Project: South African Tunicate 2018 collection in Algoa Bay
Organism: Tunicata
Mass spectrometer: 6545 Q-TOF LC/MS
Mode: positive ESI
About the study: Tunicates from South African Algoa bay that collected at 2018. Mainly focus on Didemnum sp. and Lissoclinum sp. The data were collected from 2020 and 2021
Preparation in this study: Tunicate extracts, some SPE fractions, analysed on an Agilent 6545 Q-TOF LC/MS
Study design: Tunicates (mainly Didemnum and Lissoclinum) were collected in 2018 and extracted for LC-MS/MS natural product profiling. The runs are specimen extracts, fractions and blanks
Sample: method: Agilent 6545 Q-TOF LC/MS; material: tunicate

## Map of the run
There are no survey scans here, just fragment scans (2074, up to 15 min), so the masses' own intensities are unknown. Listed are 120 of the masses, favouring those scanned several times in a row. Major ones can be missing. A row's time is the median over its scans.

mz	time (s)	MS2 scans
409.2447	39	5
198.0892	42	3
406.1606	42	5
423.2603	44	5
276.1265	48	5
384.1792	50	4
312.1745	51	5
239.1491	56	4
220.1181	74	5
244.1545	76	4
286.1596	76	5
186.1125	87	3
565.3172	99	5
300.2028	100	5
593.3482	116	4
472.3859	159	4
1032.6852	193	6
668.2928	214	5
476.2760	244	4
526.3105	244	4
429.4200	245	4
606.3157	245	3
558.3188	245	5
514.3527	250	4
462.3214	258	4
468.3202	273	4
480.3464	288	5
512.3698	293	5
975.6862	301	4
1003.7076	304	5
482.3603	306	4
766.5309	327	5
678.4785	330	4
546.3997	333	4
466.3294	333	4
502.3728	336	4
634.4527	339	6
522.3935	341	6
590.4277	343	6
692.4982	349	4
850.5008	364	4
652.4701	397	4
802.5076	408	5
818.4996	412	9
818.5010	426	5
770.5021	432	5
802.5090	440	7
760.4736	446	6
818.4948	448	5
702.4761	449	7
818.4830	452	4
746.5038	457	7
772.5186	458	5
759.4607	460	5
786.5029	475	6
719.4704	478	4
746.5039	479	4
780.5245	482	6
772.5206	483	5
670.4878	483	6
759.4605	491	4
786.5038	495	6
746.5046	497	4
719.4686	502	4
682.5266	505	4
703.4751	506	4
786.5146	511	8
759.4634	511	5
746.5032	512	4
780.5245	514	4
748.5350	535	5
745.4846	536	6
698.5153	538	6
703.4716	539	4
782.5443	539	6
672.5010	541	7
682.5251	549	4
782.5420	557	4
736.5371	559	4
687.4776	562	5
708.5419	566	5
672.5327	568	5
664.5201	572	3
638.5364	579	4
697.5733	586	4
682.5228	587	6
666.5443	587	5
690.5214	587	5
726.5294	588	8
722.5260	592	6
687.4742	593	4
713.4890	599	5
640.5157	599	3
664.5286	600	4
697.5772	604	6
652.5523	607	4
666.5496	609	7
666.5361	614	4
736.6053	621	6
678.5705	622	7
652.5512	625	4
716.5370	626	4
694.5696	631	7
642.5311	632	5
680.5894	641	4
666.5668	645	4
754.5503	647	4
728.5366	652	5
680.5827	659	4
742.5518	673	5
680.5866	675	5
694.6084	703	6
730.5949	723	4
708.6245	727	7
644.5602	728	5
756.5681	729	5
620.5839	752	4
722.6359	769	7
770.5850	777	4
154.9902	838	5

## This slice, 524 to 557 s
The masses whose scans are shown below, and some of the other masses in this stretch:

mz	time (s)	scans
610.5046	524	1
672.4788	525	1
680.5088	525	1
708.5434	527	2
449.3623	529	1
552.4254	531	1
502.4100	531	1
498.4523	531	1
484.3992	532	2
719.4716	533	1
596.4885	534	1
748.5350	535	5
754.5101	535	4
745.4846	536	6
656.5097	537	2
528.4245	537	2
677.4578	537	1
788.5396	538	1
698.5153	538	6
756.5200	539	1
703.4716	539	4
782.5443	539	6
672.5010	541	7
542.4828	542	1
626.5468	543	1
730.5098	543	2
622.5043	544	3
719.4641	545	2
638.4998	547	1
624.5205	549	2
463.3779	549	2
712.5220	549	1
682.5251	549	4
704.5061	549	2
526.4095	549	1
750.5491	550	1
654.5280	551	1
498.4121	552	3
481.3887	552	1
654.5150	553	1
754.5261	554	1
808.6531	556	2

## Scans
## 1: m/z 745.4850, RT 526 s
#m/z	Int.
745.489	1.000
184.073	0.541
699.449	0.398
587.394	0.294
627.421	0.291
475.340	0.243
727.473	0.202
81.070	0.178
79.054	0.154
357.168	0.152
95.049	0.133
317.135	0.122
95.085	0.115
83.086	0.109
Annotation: Neutral losses: H2O to 727.473. By mass alone: 95.085 C7H11+, 83.086 C6H11+, 81.070 C6H9+, 79.054 C6H7+.

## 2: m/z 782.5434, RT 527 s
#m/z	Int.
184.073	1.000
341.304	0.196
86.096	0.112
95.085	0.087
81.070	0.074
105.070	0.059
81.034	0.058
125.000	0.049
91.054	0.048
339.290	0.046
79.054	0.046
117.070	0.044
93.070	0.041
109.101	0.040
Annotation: By mass alone: 105.070 C8H9+, 95.085 C7H11+, 86.096 C5H12N+, 81.070 C6H9+.

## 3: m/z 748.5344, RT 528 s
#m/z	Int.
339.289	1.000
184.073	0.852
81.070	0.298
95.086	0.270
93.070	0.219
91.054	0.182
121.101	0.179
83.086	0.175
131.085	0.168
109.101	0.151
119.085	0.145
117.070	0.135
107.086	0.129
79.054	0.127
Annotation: By mass alone: 131.085 C10H11+, 121.101 C9H13+, 119.085 C9H11+, 117.070 C9H9+, 109.101 C8H13+, 107.086 C8H11+, 95.086 C7H11+, 93.070 C7H9+, 91.054 C7H7+, 83.086 C6H11+, 81.070 C6H9+, 79.054 C6H7+. Often a marker: 91.054 (benzyl or tropylium); isomers are possible.

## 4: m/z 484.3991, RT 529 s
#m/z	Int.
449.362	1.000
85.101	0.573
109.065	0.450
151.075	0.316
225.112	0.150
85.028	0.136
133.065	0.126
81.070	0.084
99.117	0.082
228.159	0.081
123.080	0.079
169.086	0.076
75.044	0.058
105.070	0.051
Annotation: C28H54NO5+; most likely C28H50O5 as [M+NH4]+. No structure assigned. Class: Glycerolipids.
Assigned peaks:
  449.362 C28H49O4+ loss of H2O + NH3
  228.159 C12H22NO3+
  225.112 C12H17O4+
  169.086 C9H13O3+
  151.075 C9H11O2+
  133.065 C9H9O+
  123.080 C8H11O+
  109.065 C7H9O+
  105.070 C8H9+
  99.117 C7H15+
  85.101 C6H13+
  85.028 C4H5O2+
  81.070 C6H9+
  75.044 C3H7O2+

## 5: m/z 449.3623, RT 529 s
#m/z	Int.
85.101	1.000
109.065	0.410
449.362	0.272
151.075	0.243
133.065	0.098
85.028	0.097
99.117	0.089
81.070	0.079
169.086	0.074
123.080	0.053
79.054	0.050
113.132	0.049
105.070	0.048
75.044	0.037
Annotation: Comes out with scan 4, and together they fit one molecule, C28H50O5, as [M+NH4]+ there and [M+H-H2O]+ here. That would make the ion C28H49O4+.
Assigned peaks:
  449.362 C28H49O4+ (precursor)
  169.086 C9H13O3+
  151.075 C9H11O2+
  133.065 C9H9O+
  123.080 C8H11O+
  113.132 C8H17+
  109.065 C7H9O+
  105.070 C8H9+
  99.117 C7H15+
  85.101 C6H13+
  85.028 C4H5O2+
  81.070 C6H9+
  79.054 C6H7+

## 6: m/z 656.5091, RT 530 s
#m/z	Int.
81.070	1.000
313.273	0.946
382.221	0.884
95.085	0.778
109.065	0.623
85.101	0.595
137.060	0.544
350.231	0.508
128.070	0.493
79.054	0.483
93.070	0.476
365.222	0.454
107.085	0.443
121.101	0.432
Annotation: Composition C37H70NO8+; not identified further. Class: Fatty Acyls.
Assigned peaks:
  350.231 C20H32NO4+
  313.273 C19H37O3+
  137.060 C8H9O2+
  121.101 C9H13+
  109.065 C7H9O+
  107.085 C8H11+
  95.085 C7H11+
  93.070 C7H9+
  85.101 C6H13+
  81.070 C6H9+
  79.054 C6H7+

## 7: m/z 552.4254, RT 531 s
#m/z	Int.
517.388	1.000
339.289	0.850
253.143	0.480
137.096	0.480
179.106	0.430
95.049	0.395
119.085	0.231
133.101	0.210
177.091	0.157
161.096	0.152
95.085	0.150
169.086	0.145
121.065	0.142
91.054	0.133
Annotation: Tentative composition C32H58NO6+.
Assigned peaks:
  517.388 C32H53O5+ loss of H2O + NH3
  339.289 C21H39O3+
  253.143 C14H21O4+
  179.106 C11H15O2+
  177.091 C11H13O2+
  169.086 C9H13O3+
  161.096 C11H13O+
  137.096 C9H13O+
  133.101 C10H13+
  121.065 C8H9O+
  119.085 C9H11+
  95.085 C7H11+
  95.049 C6H7O+
  91.054 C7H7+

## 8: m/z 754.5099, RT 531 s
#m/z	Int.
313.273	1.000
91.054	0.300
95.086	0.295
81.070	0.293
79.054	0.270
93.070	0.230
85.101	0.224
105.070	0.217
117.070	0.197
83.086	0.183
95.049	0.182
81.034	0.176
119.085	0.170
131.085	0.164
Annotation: By mass alone: 131.085 C10H11+, 119.085 C9H11+, 117.070 C9H9+, 105.070 C8H9+, 95.086 C7H11+, 93.070 C7H9+, 91.054 C7H7+, 85.101 C6H13+, 83.086 C6H11+, 81.070 C6H9+, 79.054 C6H7+. Often a marker: 91.054 (benzyl or tropylium); isomers are possible. Ranked ion formulas (unconfirmed): C41H72NO11+, score 0.20.

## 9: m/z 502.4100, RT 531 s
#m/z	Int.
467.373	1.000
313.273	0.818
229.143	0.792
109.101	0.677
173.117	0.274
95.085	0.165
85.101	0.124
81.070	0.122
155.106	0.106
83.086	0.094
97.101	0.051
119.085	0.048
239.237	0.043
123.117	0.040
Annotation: Tentative composition C28H56NO6+.
Assigned peaks:
  467.373 C28H51O5+ loss of H2O + NH3
  313.273 C19H37O3+
  239.237 C16H31O+
  229.143 C12H21O4+
  173.117 C9H17O3+
  155.106 C9H15O2+
  119.085 C9H11+
  109.101 C8H13+
  97.101 C7H13+
  95.085 C7H11+
  85.101 C6H13+
  83.086 C6H11+
  81.070 C6H9+

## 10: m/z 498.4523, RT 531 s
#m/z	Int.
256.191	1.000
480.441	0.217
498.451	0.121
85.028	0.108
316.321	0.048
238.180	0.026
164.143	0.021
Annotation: Tentative composition C30H60NO4+.
Assigned peaks:
  498.451 C30H60NO4+ (precursor)
  480.441 C30H58NO3+ loss of H2O
  316.321 C19H42NO2+
  256.191 C14H26NO3+
  85.028 C4H5O2+

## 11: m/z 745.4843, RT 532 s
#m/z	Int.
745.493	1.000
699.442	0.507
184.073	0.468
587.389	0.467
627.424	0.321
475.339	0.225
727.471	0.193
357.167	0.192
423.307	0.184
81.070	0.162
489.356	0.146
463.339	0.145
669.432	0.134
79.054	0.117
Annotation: Neutral losses: H2O to 727.471, C2H6O to 699.442. By mass alone: 81.070 C6H9+, 79.054 C6H7+.

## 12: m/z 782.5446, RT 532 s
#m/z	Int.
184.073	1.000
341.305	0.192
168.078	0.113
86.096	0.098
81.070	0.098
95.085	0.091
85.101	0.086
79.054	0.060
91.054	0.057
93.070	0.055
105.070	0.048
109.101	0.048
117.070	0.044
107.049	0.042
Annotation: By mass alone: 95.085 C7H11+, 93.070 C7H9+, 91.054 C7H7+, 86.096 C5H12N+, 85.101 C6H13+, 81.070 C6H9+, 79.054 C6H7+.

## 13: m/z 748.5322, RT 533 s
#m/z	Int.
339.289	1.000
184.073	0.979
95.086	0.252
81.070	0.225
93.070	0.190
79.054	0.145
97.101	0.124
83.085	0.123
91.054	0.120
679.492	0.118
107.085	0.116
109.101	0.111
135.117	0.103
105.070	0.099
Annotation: By mass alone: 135.117 C10H15+, 109.101 C8H13+, 107.085 C8H11+, 105.070 C8H9+, 97.101 C7H13+, 95.086 C7H11+, 93.070 C7H9+, 91.054 C7H7+, 83.085 C6H11+, 81.070 C6H9+, 79.054 C6H7+. Ranked ion formulas (unconfirmed): C41H75NNaO9+, score 0.13.

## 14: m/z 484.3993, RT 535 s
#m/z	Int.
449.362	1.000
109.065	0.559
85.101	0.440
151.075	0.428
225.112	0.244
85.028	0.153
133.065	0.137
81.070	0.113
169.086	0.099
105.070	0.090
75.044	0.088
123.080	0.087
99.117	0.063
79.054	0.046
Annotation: C28H54NO5+; most likely C28H50O5 as [M+NH4]+. No structure assigned. Class: Glycerolipids.
Assigned peaks:
  449.362 C28H49O4+ loss of H2O + NH3
  225.112 C12H17O4+
  169.086 C9H13O3+
  151.075 C9H11O2+
  133.065 C9H9O+
  123.080 C8H11O+
  109.065 C7H9O+
  105.070 C8H9+
  99.117 C7H15+
  85.101 C6H13+
  85.028 C4H5O2+
  81.070 C6H9+
  79.054 C6H7+
  75.044 C3H7O2+

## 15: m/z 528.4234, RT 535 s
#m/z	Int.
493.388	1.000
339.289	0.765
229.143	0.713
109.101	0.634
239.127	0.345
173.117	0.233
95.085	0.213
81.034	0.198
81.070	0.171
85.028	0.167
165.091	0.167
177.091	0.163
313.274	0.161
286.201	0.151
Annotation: C30H58NO6+; most likely C30H54O6 as [M+NH4]+. No structure assigned. Class: Glycerolipids.
Assigned peaks:
  493.388 C30H53O5+ loss of H2O + NH3
  339.289 C21H39O3+
  313.274 C19H37O3+
  286.201 C15H28NO4+
  239.127 C13H19O4+
  229.143 C12H21O4+
  177.091 C11H13O2+
  173.117 C9H17O3+
  165.091 C10H13O2+
  109.101 C8H13+
  95.085 C7H11+
  85.028 C4H5O2+
  81.070 C6H9+
  81.034 C5H5O+

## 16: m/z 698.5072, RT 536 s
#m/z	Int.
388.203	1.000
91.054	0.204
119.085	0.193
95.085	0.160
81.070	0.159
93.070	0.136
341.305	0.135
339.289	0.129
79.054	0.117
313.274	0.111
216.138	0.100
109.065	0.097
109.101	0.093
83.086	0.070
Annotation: By mass alone: 119.085 C9H11+, 109.101 C8H13+, 95.085 C7H11+, 93.070 C7H9+, 91.054 C7H7+, 83.086 C6H11+, 81.070 C6H9+, 79.054 C6H7+. Often a marker: 91.054 (benzyl or tropylium); isomers are possible.

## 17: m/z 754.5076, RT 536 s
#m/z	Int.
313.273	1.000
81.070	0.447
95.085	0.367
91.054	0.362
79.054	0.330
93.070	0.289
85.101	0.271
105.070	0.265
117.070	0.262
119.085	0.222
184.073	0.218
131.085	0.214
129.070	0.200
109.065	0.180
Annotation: By mass alone: 131.085 C10H11+, 129.070 C10H9+, 119.085 C9H11+, 117.070 C9H9+, 105.070 C8H9+, 95.085 C7H11+, 93.070 C7H9+, 91.054 C7H7+, 85.101 C6H13+, 81.070 C6H9+, 79.054 C6H7+. Often a marker: 91.054 (benzyl or tropylium); isomers are possible. Ranked ion formulas (unconfirmed): C41H72NO11+, score 0.19.

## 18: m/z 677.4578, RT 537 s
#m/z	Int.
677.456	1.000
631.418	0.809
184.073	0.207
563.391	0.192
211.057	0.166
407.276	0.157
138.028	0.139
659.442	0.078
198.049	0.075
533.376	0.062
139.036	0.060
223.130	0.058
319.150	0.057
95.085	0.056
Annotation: Tentative composition C37H66NaO9+. This ion alone may not settle the call.
Assigned peaks:
  677.456 C37H66NaO9+ (precursor)
  631.418 C35H60NaO8+ loss of C2H6O
  407.276 C22H40NaO5+
  223.130 C11H20NaO3+
  211.057 C8H12NaO5+
  139.036 C5H8NaO3+
  95.085 C7H11+

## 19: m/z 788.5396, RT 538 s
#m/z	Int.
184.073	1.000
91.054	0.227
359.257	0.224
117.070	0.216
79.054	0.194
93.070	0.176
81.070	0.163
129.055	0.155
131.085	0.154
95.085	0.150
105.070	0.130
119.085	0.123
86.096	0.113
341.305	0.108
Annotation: By mass alone: 131.085 C10H11+, 129.055 C6H9O3+, 119.085 C9H11+, 117.070 C9H9+, 105.070 C8H9+, 95.085 C7H11+, 93.070 C7H9+, 91.054 C7H7+, 86.096 C5H12N+, 81.070 C6H9+, 79.054 C6H7+. Often a marker: 91.054 (benzyl or tropylium); isomers are possible.

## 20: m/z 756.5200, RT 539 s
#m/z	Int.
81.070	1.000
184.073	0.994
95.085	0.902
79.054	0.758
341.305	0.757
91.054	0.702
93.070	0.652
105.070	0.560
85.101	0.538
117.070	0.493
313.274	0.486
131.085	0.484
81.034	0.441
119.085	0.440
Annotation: By mass alone: 131.085 C10H11+, 119.085 C9H11+, 117.070 C9H9+, 105.070 C8H9+, 95.085 C7H11+, 93.070 C7H9+, 91.054 C7H7+, 85.101 C6H13+, 81.070 C6H9+, 81.034 C5H5O+, 79.054 C6H7+. Often a marker: 91.054 (benzyl or tropylium); isomers are possible. Ranked ion formulas (unconfirmed): C41H75NO9P+, score 0.12.

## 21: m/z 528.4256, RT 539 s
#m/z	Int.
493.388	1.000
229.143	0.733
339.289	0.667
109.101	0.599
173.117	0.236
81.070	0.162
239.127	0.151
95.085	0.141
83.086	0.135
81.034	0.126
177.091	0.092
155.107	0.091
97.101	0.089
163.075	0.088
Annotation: C30H58NO6+; most likely C30H54O6 as [M+NH4]+. No structure assigned. Class: Glycerolipids.
Assigned peaks:
  493.388 C30H53O5+ loss of H2O + NH3
  339.289 C21H39O3+
  239.127 C13H19O4+
  229.143 C12H21O4+
  177.091 C11H13O2+
  173.117 C9H17O3+
  163.075 C10H11O2+
  155.107 C9H15O2+
  109.101 C8H13+
  97.101 C7H13+
  95.085 C7H11+
  83.086 C6H11+
  81.070 C6H9+
  81.034 C5H5O+

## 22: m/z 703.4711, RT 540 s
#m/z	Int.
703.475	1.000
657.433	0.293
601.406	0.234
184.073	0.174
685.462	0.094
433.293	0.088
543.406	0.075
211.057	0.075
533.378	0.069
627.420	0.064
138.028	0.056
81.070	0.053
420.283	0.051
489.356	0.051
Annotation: Neutral losses: H2O to 685.462. By mass alone: 81.070 C6H9+. Ranked ion formulas (unconfirmed): C39H68NaO9+, score 0.30.

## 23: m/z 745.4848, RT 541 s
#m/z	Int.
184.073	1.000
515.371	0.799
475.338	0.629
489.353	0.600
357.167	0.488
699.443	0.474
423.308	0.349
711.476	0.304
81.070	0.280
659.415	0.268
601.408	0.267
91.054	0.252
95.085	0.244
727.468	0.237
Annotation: Neutral losses: C2H6O to 699.443. By mass alone: 95.085 C7H11+, 91.054 C7H7+, 81.070 C6H9+. Often a marker: 91.054 (benzyl or tropylium); isomers are possible.

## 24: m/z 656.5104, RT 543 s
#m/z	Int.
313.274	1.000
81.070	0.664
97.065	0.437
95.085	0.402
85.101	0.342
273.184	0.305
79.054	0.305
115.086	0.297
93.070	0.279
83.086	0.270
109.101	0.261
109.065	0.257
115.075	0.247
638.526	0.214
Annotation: C37H70NO8+; most likely C37H66O8 as [M+NH4]+. No structure assigned. Class: Fatty Acyls.
Assigned peaks:
  313.274 C19H37O3+
  273.184 C18H25O2+
  115.075 C6H11O2+
  109.101 C8H13+
  109.065 C7H9O+
  97.065 C6H9O+
  95.085 C7H11+
  93.070 C7H9+
  85.101 C6H13+
  83.086 C6H11+
  81.070 C6H9+
  79.054 C6H7+
Possible structures for C37H66O8 [M+NH4]+ (probability):
  10% CCCCCCCCCCCCCCCC(=O)OCC(O)COC(=O)CC=CCC1C(O)CC(O)C1C=CC(O)CCCCC
  7% CCCCCC(O)C=CC1C(O)CC(O)C1CC=CCC(=O)OCC(O)COC(=O)CCCCCCCCCCCCC(C)C
  5% Bullatalicin, CCCCCCCCCCC(O)C1CCC(C(O)CCC(O)C2CCC(CCCCCCCC(O)CC3=CC(C)OC3=O)O2)O1
  78% something else

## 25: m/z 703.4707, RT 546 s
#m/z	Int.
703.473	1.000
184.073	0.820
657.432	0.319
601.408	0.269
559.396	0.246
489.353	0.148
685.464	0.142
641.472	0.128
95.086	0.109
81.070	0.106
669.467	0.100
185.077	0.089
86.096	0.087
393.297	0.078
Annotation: Neutral losses: C2H6O to 657.432. By mass alone: 95.086 C7H11+, 86.096 C5H12N+, 81.070 C6H9+.

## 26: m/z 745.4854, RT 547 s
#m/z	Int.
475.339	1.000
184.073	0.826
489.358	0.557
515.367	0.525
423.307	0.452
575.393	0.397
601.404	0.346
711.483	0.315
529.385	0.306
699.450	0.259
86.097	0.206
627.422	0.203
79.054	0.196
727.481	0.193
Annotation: By mass alone: 86.097 C5H12N+, 79.054 C6H7+.

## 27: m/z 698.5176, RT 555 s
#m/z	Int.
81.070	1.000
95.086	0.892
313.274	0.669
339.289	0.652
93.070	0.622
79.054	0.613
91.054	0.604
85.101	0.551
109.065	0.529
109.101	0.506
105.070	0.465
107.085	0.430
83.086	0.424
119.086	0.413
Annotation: By mass alone: 119.086 C9H11+, 109.101 C8H13+, 107.085 C8H11+, 105.070 C8H9+, 95.086 C7H11+, 93.070 C7H9+, 91.054 C7H7+, 85.101 C6H13+, 83.086 C6H11+, 81.070 C6H9+, 79.054 C6H7+. Often a marker: 91.054 (benzyl or tropylium); isomers are possible. Ranked ion formulas (unconfirmed): C39H72NO9+, score 0.36.

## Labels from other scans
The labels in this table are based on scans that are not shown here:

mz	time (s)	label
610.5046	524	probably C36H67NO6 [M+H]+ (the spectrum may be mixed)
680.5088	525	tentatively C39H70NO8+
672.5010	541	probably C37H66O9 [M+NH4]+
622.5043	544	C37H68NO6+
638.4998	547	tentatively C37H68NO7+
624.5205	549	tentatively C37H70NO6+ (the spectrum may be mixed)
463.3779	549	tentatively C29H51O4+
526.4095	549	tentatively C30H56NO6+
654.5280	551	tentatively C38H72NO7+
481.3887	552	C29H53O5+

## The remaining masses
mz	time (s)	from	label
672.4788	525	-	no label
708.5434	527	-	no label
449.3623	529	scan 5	tentatively C28H49O4+
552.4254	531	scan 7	tentatively C32H58NO6+
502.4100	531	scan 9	tentatively C28H56NO6+
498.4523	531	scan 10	tentatively C30H60NO4+
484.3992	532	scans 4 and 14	probably C28H50O5 [M+NH4]+
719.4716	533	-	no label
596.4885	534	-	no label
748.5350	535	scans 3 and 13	no label
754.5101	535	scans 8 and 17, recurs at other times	no label (perhaps background, or a peak's tail)
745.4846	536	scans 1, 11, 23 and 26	no label
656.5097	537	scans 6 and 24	probably C37H66O8 [M+NH4]+
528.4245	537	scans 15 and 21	probably C30H54O6 [M+NH4]+
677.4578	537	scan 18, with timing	probably [M+Na]+ of the molecule that gives 672.5010 (C37H66O9)
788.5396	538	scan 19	no label
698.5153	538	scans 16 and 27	no label
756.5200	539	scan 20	no label
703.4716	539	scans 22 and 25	no label
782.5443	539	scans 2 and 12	no label
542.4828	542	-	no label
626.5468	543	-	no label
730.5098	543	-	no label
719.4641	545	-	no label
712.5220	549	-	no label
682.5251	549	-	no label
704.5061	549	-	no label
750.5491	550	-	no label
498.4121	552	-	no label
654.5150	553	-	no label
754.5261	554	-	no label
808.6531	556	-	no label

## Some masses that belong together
- At 541 s, 2 masses probably come from one molecule, C37H66O9: 672.5010 [M+NH4]+ and 677.4578 [M+Na]+.